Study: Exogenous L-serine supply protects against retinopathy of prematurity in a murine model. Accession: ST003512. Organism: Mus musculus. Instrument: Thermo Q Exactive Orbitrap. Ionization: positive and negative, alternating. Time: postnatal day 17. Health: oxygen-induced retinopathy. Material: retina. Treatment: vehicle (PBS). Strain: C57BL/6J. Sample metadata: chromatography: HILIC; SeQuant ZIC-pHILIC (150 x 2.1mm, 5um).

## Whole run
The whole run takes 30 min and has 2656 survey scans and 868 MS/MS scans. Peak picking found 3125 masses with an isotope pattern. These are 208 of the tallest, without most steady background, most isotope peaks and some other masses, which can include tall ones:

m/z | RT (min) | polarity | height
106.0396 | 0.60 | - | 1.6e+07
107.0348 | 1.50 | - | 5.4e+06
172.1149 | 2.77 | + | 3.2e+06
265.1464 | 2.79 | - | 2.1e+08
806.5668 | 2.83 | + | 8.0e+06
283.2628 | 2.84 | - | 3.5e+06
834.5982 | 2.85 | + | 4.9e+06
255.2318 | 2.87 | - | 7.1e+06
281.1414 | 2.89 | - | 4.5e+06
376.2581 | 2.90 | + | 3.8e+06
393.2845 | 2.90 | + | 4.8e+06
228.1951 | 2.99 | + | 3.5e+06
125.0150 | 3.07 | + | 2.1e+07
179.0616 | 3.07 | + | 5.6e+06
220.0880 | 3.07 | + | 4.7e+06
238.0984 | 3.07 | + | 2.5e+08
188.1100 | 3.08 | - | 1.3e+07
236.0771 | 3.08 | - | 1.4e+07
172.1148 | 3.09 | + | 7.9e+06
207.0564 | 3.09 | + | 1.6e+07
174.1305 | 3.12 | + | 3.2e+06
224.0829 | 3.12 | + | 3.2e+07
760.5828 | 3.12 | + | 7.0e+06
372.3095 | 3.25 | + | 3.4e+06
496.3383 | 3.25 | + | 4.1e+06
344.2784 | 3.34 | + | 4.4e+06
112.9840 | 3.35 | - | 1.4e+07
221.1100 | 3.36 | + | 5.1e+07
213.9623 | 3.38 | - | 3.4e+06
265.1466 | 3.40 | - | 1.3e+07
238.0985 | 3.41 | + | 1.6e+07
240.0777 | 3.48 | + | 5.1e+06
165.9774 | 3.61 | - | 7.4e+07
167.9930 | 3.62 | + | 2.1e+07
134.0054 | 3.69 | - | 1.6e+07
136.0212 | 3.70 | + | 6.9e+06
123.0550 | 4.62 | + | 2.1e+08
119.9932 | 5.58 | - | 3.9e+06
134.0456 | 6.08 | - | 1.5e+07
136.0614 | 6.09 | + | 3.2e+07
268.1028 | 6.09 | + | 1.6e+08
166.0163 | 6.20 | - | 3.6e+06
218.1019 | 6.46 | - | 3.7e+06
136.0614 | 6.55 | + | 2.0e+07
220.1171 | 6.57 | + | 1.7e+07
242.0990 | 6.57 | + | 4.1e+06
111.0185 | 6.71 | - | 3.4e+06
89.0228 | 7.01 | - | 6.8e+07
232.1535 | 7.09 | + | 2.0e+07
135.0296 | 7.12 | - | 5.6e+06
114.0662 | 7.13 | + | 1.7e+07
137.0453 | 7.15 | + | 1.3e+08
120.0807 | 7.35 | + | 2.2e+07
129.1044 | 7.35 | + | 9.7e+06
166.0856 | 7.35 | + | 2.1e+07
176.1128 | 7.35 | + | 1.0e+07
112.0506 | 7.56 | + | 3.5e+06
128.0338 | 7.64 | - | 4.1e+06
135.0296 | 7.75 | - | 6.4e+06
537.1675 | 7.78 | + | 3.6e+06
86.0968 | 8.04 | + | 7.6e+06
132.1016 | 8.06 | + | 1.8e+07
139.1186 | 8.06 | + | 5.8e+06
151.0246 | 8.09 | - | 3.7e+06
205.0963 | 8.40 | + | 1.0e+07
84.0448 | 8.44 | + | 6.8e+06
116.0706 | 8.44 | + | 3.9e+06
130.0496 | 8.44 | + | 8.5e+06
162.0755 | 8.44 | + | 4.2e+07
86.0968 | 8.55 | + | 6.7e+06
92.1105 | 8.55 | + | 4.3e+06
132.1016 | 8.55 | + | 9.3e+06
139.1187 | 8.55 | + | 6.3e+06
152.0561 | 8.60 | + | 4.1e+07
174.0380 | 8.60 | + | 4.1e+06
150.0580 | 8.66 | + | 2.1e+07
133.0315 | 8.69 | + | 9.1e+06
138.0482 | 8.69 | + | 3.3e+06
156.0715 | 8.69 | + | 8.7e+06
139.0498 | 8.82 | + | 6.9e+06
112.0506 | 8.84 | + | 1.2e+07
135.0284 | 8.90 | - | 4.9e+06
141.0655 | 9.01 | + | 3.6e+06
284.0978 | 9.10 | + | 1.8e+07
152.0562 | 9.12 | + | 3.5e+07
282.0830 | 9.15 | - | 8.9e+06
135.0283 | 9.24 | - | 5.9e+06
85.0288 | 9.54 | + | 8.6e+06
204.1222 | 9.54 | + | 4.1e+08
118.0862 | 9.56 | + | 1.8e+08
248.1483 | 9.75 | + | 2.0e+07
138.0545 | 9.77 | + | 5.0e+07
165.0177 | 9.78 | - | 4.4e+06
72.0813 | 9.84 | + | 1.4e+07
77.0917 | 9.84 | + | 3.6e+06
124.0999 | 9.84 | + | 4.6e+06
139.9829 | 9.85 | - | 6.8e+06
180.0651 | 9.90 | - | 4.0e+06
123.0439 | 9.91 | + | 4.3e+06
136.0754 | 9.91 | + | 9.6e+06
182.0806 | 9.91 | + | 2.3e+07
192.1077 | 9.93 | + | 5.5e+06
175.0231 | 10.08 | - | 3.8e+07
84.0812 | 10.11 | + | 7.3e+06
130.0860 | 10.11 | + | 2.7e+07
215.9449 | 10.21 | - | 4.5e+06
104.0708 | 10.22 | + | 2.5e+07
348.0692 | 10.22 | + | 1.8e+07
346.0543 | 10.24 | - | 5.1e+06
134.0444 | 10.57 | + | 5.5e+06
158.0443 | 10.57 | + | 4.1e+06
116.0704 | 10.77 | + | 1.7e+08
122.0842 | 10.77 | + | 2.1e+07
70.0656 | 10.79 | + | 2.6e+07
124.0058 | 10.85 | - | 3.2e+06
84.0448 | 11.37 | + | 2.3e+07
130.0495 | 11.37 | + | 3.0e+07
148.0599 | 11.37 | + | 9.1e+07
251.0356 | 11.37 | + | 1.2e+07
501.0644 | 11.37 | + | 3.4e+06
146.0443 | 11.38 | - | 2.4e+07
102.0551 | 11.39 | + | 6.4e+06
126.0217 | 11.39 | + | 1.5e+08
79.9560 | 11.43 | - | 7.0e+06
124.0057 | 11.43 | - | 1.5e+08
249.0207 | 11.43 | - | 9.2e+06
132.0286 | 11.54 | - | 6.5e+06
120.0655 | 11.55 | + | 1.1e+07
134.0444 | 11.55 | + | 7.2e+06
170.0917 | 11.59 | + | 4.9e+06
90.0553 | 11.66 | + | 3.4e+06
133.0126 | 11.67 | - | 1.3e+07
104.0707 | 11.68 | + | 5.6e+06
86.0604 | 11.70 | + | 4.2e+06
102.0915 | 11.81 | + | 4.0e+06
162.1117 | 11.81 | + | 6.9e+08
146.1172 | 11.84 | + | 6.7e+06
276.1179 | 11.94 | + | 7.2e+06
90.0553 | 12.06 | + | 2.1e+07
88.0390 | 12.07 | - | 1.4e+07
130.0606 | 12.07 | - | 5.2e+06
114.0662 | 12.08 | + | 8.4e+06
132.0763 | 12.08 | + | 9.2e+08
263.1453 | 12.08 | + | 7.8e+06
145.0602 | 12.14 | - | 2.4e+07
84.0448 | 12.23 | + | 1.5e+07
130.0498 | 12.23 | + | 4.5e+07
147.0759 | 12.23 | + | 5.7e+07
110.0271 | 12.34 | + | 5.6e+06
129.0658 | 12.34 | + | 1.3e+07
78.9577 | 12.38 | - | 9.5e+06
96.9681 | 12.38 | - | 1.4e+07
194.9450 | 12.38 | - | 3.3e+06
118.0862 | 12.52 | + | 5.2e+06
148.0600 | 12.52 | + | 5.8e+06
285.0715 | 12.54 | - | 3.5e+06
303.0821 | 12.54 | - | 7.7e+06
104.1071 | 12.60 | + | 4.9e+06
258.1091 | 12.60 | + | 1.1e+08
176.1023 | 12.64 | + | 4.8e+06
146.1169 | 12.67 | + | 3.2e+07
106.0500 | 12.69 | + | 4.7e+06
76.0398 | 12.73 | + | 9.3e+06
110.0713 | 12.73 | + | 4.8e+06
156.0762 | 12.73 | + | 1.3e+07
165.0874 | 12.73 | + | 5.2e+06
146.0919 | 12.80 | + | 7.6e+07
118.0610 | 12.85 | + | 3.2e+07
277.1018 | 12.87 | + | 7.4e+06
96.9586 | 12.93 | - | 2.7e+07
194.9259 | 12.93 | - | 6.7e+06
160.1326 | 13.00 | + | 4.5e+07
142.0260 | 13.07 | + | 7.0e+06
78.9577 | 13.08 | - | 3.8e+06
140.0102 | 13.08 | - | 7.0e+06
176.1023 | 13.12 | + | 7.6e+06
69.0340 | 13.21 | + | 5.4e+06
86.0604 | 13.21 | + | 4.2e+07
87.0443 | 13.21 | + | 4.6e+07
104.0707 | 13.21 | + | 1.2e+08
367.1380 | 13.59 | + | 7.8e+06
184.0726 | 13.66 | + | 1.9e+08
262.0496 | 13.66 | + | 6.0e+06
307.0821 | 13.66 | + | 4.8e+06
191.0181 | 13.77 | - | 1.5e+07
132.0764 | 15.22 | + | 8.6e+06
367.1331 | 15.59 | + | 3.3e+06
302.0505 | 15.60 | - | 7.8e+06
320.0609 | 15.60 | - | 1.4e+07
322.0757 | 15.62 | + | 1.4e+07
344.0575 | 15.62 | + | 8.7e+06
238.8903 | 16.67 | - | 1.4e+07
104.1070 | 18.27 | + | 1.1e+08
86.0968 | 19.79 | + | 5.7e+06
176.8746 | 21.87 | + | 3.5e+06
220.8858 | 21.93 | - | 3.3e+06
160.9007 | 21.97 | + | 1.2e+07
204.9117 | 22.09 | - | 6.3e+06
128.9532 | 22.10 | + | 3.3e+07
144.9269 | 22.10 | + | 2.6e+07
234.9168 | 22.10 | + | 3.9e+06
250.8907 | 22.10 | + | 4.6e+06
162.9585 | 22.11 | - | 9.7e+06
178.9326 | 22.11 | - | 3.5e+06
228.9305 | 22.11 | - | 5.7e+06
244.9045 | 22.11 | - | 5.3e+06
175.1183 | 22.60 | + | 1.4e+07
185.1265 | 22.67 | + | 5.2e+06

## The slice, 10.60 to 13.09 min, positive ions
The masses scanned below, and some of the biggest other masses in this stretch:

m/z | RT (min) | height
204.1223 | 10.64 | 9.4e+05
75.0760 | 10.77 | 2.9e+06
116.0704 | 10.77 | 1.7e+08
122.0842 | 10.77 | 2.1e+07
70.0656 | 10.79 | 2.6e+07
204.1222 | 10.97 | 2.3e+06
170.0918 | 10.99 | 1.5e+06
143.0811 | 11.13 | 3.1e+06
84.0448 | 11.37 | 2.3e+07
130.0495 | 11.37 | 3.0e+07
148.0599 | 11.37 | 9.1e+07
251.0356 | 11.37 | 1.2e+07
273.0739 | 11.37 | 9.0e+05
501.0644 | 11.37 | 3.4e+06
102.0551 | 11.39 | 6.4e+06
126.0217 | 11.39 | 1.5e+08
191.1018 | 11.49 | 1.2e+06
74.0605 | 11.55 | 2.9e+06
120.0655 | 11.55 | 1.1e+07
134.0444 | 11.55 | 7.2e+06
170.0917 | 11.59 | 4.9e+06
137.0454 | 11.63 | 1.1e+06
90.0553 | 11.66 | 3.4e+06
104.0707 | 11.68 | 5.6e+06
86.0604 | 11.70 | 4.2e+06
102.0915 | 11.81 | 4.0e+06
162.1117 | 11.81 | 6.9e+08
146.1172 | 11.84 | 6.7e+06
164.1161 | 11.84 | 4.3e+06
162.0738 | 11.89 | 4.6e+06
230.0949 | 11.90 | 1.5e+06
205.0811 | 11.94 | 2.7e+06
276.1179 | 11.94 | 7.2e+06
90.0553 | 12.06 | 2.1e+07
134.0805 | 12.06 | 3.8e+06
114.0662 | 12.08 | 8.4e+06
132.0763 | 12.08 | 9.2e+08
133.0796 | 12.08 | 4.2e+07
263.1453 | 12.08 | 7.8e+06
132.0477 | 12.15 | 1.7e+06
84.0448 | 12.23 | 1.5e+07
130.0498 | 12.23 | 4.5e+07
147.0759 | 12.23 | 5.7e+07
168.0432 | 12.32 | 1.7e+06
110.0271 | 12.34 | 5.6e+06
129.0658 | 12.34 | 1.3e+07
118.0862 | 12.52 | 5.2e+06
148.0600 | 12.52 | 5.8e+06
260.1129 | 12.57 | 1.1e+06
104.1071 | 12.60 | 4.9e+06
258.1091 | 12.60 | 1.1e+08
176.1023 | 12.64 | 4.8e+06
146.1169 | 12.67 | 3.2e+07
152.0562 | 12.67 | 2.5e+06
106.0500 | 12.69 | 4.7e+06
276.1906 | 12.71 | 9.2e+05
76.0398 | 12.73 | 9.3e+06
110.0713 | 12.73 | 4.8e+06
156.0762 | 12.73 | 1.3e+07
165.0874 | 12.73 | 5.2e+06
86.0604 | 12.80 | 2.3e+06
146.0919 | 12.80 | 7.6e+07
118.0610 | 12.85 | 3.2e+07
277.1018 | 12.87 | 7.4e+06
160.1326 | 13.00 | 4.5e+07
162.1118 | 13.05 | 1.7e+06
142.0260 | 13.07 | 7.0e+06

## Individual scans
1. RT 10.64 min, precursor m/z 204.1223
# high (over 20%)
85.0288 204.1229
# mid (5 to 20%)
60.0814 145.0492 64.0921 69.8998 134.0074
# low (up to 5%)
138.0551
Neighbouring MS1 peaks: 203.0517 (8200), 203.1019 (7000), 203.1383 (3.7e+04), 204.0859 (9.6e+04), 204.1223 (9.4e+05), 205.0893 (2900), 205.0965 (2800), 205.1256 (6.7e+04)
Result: Ion formula C9H18NO4+; adduct and structure open. Likely class: Carboxylic acids and derivatives.
Peak assignments: m/z 204.1229 precursor; m/z 145.0492 C6H9O4+ loss of C3H9N; m/z 138.0551 C7H8NO2+; m/z 85.0288 C4H5O2+; m/z 60.0814 C3H10N+

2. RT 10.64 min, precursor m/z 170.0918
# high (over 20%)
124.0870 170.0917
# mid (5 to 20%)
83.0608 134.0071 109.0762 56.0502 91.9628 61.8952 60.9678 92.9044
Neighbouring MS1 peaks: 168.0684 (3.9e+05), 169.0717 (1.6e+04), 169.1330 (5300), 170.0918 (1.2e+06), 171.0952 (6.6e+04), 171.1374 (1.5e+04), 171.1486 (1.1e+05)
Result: Likely 1-Methyl-L-histidine, Cn1cnc(CC(N)C(=O)O)c1 (C7H11N3O2, [M+H]+).
Peak assignments: m/z 170.0917 precursor; m/z 124.0870 C6H10N3+ loss of CH2O2; m/z 109.0762 C6H9N2+ loss of CH3NO2; m/z 83.0608 C4H7N2+ loss of C3H5NO2; m/z 56.0502 C3H6N+
Ranked candidates for C7H11N3O2 [M+H]+: 1-Methyl-L-histidine, Cn1cnc(CC(N)C(=O)O)c1: 0.84; none of these: 0.16

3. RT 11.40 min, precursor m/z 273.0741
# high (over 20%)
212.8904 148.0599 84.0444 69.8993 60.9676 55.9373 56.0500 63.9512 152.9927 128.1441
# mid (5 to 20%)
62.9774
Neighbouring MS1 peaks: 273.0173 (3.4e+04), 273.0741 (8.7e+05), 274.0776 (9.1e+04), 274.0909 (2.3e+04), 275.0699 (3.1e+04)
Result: Formula: undetermined. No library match.

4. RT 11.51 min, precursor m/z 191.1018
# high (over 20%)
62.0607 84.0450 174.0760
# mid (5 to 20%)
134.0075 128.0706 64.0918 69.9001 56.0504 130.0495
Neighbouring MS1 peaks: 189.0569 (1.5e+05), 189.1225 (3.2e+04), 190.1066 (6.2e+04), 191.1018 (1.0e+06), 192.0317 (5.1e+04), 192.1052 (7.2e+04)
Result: Tentatively n5-(2-hydroxyethyl)-l-glutamine, NC(CCC(=O)NCCO)C(=O)O (C7H14N2O4, [M+H]+).
Peak assignments: m/z 174.0760 C7H12NO4+ loss of NH3; m/z 130.0495 C5H8NO3+ loss of C2H7NO; m/z 128.0706 C6H10NO2+ loss of CH5NO2; m/z 84.0450 C4H6NO+; m/z 62.0607 C2H8NO+; m/z 56.0504 C3H6N+
Ranked candidates for C7H14N2O4 [M+H]+: n5-(2-hydroxyethyl)-l-glutamine, NC(CCC(=O)NCCO)C(=O)O: 0.62; 2-amino-5-(2-aminoethoxy)-5-oxopentanoic acid, NCCOC(=O)CCC(N)C(=O)O: 0.12; none of these: 0.26

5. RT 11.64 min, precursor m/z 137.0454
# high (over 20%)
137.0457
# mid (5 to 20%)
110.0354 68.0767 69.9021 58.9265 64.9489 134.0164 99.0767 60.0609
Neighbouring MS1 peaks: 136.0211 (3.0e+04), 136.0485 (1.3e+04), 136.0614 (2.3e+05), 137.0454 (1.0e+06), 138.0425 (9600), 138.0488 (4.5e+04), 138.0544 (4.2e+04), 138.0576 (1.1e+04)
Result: Likely formula C5H4N4O ([M+H]+, ion C5H5N4O+).

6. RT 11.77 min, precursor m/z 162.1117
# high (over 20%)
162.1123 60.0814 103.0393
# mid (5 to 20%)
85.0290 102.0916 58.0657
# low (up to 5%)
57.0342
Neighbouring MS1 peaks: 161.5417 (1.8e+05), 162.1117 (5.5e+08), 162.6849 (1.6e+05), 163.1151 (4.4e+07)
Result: Ion formula C7H16NO3+; adduct and structure open.
Peak assignments: m/z 162.1123 precursor; m/z 103.0393 C4H7O3+ loss of C3H9N; m/z 102.0916 C5H12NO+ loss of C2H4O2; m/z 85.0290 C4H5O2+; m/z 60.0814 C3H10N+; m/z 58.0657 C3H8N+; m/z 57.0342 C3H5O+

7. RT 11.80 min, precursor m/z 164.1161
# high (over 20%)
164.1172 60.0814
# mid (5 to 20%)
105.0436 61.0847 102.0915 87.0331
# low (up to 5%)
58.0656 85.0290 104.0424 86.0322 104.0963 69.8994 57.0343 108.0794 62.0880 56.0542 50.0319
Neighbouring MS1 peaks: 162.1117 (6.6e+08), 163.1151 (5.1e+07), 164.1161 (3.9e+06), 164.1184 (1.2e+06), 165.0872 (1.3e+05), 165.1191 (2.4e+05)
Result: Neutral losses: C3H9N to 105.0436. Formula: undetermined. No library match.

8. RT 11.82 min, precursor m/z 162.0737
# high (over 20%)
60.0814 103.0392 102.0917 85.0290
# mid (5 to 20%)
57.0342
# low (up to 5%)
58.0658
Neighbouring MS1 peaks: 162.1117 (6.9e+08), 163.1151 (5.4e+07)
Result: Formula: undetermined. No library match. The spectrum may be mixed.

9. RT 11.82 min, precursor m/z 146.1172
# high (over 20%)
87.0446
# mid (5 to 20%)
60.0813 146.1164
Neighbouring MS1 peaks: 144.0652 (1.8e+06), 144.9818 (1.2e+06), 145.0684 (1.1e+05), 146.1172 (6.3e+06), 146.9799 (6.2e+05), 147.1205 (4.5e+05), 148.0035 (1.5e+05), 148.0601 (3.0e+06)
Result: Ion formula C7H16NO2+; adduct and structure open.
Peak assignments: m/z 146.1164 precursor; m/z 87.0446 C4H7O2+ loss of C3H9N; m/z 60.0813 C3H10N+ loss of C4H6O2

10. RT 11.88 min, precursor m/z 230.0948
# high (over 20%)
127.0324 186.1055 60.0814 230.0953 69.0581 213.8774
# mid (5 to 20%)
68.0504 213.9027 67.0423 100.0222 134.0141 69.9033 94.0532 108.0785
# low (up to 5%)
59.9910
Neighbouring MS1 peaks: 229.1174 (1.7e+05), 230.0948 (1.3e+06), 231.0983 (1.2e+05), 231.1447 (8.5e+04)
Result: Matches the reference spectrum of Ergothioneine. Formula C9H16N3O2S, ion [M]+, structure C[N+](C)(C)C(Cc1c[nH]c(=S)[nH]1)C(=O)O.
Peak assignments: m/z 230.0953 precursor; m/z 186.1055 C8H16N3S+ loss of CO2; m/z 127.0324 C5H7N2S+; m/z 100.0222 C4H6NS+; m/z 68.0504 C4H6N+; m/z 60.0814 C3H10N+ protonated trimethylamine; m/z 59.9910 CH2NS+

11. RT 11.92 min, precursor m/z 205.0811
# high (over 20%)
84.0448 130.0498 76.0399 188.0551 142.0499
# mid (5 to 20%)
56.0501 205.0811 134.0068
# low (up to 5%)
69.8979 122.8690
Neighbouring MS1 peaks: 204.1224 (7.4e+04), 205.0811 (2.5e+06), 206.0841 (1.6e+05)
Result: Neutral formula C7H12N2O5 ([M+H]+); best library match Glutamylglycine, SMILES NC(CCC(=O)NCC(=O)O)C(=O)O. Class: Organic acids and derivatives / Carboxylic acids and derivatives.
Peak assignments: m/z 205.0811 precursor; m/z 188.0551 C7H10NO5+ loss of NH3; m/z 142.0499 C6H8NO3+ loss of CH5NO2; m/z 130.0498 C5H8NO3+ loss of C2H5NO2; m/z 84.0448 C4H6NO+; m/z 76.0399 C2H6NO2+; m/z 56.0501 C3H6N+

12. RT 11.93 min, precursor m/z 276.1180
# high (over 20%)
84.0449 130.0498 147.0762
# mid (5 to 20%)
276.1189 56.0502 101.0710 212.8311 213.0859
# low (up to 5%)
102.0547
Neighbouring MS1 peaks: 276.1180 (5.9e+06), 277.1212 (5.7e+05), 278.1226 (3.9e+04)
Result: Ion formula C10H18N3O6+; adduct and structure open. Likely class: Carboxylic acids and derivatives.
Peak assignments: m/z 276.1189 precursor; m/z 147.0762 C5H11N2O3+; m/z 130.0498 C5H8NO3+; m/z 102.0547 C4H8NO2+; m/z 101.0710 C4H9N2O+; m/z 84.0449 C4H6NO+; m/z 56.0502 C3H6N+

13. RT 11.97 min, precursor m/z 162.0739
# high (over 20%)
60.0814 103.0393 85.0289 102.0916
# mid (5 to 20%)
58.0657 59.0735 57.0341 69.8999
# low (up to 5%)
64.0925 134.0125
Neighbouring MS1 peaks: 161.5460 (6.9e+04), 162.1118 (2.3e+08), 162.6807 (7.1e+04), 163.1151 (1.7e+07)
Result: Formula: undetermined. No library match. The spectrum may be mixed.

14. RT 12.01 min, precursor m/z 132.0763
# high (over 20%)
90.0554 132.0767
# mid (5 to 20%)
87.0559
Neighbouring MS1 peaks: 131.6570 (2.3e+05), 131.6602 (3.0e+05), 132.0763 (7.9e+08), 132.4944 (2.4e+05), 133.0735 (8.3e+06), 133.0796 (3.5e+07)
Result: Likely Creatine, CN(CC(=O)O)C(=N)N (C4H9N3O2, [M+H]+).
Peak assignments: m/z 132.0767 precursor; m/z 90.0554 C3H8NO2+ loss of CH2N2; m/z 87.0559 C3H7N2O+ loss of CH3NO
Ranked candidates for C4H9N3O2 [M+H]+: Creatine, CN(CC(=O)O)C(=N)N: 0.84; none of these: 0.16

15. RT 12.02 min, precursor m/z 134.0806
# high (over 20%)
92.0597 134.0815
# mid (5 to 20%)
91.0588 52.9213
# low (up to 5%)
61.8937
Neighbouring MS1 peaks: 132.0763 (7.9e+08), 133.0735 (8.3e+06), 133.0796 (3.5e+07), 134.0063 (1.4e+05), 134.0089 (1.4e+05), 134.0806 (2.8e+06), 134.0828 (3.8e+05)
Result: Best ion formula, uncertain: C5H12NO3+. Much of the strong signal is not assigned to this ion.

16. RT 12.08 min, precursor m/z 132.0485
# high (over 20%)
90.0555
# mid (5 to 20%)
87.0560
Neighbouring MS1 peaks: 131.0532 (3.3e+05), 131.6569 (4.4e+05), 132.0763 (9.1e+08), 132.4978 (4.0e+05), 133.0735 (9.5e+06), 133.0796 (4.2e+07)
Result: Formula: undetermined. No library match. The spectrum may be mixed.

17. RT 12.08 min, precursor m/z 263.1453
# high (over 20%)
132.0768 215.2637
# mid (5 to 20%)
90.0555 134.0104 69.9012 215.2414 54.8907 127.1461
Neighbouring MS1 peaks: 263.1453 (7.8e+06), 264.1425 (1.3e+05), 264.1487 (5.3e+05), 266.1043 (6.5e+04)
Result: Comes out with scan 14, and the two masses fit one molecule, C4H9N3O2, as [M+H]+ there and [2M+H]+ here. Likely Creatine, CN(CC(=O)O)C(=N)N (C4H9N3O2, [2M+H]+). Another ion of the same compound would help confirm this.
Peak assignments: m/z 132.0768 C4H10N3O2+; m/z 90.0555 C3H8NO2+

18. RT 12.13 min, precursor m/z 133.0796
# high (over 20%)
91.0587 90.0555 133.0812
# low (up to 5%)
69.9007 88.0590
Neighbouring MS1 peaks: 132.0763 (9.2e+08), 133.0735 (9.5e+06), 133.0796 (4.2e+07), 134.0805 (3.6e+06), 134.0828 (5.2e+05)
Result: Ion formula C4H10N3O2+; adduct and structure open. What was isolated is the M+1 isotope of that ion.

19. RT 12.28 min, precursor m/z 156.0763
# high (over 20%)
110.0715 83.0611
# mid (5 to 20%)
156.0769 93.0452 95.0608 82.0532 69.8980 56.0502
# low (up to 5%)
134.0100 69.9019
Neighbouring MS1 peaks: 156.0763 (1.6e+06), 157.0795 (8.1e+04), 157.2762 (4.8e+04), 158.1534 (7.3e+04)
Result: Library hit: histidine; C6H9N3O2; [M+H]+; NC(Cc1cnc[nH]1)C(=O)O. No standard was run, so an isomer is possible.
Peak assignments: m/z 156.0769 precursor; m/z 110.0715 C5H8N3+ histidine immonium; m/z 95.0608 C5H7N2+ loss of CH3NO2; m/z 93.0452 C5H5N2+ loss of CH5NO2; m/z 83.0611 C4H7N2+ loss of C2H3NO2; m/z 56.0502 C3H6N+

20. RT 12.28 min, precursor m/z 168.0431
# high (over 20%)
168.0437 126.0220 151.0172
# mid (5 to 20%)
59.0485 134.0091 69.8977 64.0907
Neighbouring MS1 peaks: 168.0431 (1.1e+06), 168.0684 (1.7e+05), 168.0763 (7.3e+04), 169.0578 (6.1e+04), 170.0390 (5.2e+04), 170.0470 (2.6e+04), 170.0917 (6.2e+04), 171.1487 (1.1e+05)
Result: Likely formula C3H9N3O3S ([M+H]+, ion C3H10N3O3S+).
Peak assignments: m/z 168.0437 precursor; m/z 151.0172 C3H7N2O3S+ loss of NH3; m/z 126.0220 C2H8NO3S+ loss of CH2N2
Ranked candidates for C3H9N3O3S [M+H]+: 2-carbamimidamidoethanesulfonic acid, N=C(N)NCCS(=O)(=O)O: 0.50; none of these: 0.50

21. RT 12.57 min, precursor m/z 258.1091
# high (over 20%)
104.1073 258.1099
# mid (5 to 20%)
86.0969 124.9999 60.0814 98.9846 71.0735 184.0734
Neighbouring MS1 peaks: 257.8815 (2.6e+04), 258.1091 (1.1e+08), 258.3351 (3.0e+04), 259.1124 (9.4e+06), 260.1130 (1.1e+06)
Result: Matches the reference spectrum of Glycero-3-phosphocholine. Formula C8H20NO6P, ion [M+H]+, structure C[N+](C)(C)CCOP(=O)([O-])OCC(O)CO. Belongs to Glycerophospholipids.
Peak assignments: m/z 258.1099 precursor; m/z 184.0734 C5H15NO4P+ loss of C3H6O2; m/z 124.9999 C2H6O4P+; m/z 104.1073 C5H14NO+; m/z 98.9846 H4O4P+; m/z 86.0969 C5H12N+; m/z 60.0814 C3H10N+

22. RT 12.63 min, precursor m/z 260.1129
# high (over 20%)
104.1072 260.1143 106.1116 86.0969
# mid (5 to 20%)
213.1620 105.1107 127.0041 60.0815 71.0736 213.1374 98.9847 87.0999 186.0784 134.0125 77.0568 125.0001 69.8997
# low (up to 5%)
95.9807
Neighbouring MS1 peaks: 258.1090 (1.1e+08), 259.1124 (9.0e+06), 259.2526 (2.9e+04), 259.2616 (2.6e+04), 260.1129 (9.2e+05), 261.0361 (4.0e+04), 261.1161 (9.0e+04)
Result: Formula: undetermined. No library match.

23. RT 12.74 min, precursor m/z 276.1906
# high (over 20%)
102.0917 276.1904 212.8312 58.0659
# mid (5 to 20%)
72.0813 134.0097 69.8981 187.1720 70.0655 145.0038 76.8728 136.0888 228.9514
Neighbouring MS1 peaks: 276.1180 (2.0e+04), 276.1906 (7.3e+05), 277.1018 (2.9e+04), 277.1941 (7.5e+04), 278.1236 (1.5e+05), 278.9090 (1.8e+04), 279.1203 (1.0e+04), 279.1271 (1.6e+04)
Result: Formula: undetermined. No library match.

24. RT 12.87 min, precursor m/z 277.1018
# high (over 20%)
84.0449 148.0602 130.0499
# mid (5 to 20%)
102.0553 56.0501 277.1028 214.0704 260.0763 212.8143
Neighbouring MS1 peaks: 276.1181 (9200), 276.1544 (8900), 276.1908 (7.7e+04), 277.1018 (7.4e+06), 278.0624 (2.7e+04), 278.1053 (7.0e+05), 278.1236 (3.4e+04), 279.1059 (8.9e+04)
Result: [M+H]+ of .gamma.-Glutamyl-L-glutamic Acid (C10H16N2O7); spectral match. NC(CCC(=O)NC(CCC(=O)O)C(=O)O)C(=O)O. Compound class: Organic acids and derivatives / Carboxylic acids and derivatives.
Peak assignments: m/z 277.1028 precursor; m/z 260.0763 C10H14NO7+ loss of NH3; m/z 214.0704 C9H12NO5+ loss of CH5NO2; m/z 148.0602 C5H10NO4+; m/z 130.0499 C5H8NO3+; m/z 102.0553 C4H8NO2+; m/z 84.0449 C4H6NO+; m/z 56.0501 C3H6N+

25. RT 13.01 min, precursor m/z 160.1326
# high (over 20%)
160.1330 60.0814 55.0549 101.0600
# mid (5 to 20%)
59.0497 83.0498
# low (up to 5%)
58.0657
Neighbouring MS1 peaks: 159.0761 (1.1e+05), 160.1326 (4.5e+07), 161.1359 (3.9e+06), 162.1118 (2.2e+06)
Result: Ion formula C8H18NO2+; adduct and structure open.
Peak assignments: m/z 160.1330 precursor; m/z 101.0600 C5H9O2+ loss of C3H9N; m/z 83.0498 C5H7O+; m/z 60.0814 C3H10N+; m/z 59.0497 C3H7O+; m/z 58.0657 C3H8N+; m/z 55.0549 C4H7+

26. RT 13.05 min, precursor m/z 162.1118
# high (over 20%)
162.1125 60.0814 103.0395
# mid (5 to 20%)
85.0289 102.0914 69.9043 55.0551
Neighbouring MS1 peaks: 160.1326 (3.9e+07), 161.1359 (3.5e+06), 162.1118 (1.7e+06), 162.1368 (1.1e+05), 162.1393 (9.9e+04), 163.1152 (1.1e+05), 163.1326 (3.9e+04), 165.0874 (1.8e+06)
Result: Ion formula C7H16NO3+; adduct and structure open. Likely class: Organonitrogen compounds.
Peak assignments: m/z 162.1125 precursor; m/z 103.0395 C4H7O3+ loss of C3H9N; m/z 102.0914 C5H12NO+ loss of C2H4O2; m/z 85.0289 C4H5O2+; m/z 60.0814 C3H10N+; m/z 55.0551 C4H7+

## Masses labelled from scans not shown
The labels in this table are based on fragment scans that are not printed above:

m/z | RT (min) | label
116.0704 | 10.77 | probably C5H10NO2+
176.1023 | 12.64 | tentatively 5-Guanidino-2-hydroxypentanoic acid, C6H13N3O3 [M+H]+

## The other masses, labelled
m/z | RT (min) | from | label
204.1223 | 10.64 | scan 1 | C9H18NO4+
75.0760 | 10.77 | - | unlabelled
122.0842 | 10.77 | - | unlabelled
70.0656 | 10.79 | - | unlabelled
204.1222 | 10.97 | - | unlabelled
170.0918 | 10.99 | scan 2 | likely 1-Methyl-L-histidine, C7H11N3O2 [M+H]+
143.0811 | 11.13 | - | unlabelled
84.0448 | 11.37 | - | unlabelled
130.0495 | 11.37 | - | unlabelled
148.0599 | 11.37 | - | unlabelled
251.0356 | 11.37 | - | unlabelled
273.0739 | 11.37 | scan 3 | unlabelled
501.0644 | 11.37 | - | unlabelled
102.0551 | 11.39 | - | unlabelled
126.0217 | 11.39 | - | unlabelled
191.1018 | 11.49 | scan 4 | tentatively n5-(2-hydroxyethyl)-l-glutamine, C7H14N2O4 [M+H]+
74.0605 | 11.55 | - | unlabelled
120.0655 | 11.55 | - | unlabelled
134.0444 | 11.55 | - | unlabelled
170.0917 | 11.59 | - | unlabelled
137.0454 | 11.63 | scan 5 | probably C5H4N4O [M+H]+
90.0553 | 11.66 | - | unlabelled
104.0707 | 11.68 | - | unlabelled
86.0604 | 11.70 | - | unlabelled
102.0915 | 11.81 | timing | probably an in-source fragment of the molecule that gives 162.1117 (C7H16NO3+)
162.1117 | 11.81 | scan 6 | C7H16NO3+
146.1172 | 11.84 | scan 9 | C7H16NO2+
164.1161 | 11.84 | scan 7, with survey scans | probably an isotope peak of 162.1117
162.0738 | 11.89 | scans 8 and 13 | unlabelled
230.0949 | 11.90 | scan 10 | putatively Ergothioneine, C9H16N3O2S [M]+
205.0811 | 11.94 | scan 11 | putatively Glutamylglycine, C7H12N2O5 [M+H]+
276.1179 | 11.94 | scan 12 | C10H18N3O6+
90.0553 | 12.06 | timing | probably an in-source fragment of the molecule that gives 132.0763 (likely Creatine)
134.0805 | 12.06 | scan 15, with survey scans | probably an isotope peak of 132.0763, and not the ion that its scan alone suggests
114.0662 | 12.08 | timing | probably [M+H-H2O]+ of the molecule that gives 132.0763 (likely Creatine)
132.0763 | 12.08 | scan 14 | likely Creatine, C4H9N3O2 [M+H]+
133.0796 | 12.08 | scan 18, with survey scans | probably an isotope peak of 132.0763
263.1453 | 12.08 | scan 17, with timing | probably [2M+H]+ of the molecule that gives 132.0763 (likely Creatine)
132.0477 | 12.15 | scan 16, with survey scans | probably an isotope peak of 130.0498
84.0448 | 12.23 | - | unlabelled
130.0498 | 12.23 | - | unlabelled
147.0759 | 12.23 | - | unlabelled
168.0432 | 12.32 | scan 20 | probably C3H9N3O3S [M+H]+
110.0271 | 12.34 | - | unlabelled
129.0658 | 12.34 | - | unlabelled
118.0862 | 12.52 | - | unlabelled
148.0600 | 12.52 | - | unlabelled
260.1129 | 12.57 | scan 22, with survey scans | probably an isotope peak of 258.1091
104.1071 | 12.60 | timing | probably an in-source fragment of the molecule that gives 258.1091 (putatively Glycero-3-phosphocholine)
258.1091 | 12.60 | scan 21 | putatively Glycero-3-phosphocholine, C8H20NO6P [M+H]+
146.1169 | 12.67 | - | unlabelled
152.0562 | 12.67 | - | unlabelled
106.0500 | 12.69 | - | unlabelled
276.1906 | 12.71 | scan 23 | unlabelled
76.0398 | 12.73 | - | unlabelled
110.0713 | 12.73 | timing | probably an in-source fragment of the molecule that gives 156.0762 (putatively histidine)
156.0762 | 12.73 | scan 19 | putatively histidine, C6H9N3O2 [M+H]+
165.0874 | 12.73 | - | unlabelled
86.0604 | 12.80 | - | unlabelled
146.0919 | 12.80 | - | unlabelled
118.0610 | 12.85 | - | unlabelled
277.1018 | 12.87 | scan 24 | putatively .gamma.-Glutamyl-L-glutamic Acid, C10H16N2O7 [M+H]+
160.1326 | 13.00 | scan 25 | C8H18NO2+
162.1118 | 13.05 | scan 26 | C7H16NO3+
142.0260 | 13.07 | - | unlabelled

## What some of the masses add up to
- At 12.08 min, 4 masses probably come from one molecule, likely Creatine (C4H9N3O2): 132.0763 [M+H]+, 114.0662 [M+H-H2O]+, 263.1453 [2M+H]+ and 90.0553 fragment.
- At 12.60 min, 2 masses probably come from one molecule, putatively Glycero-3-phosphocholine (C8H20NO6P): 258.1091 [M+H]+ and 104.1071 fragment.
- At 12.73 min, 2 masses probably come from one molecule, putatively histidine (C6H9N3O2): 156.0762 [M+H]+ and 110.0713 fragment.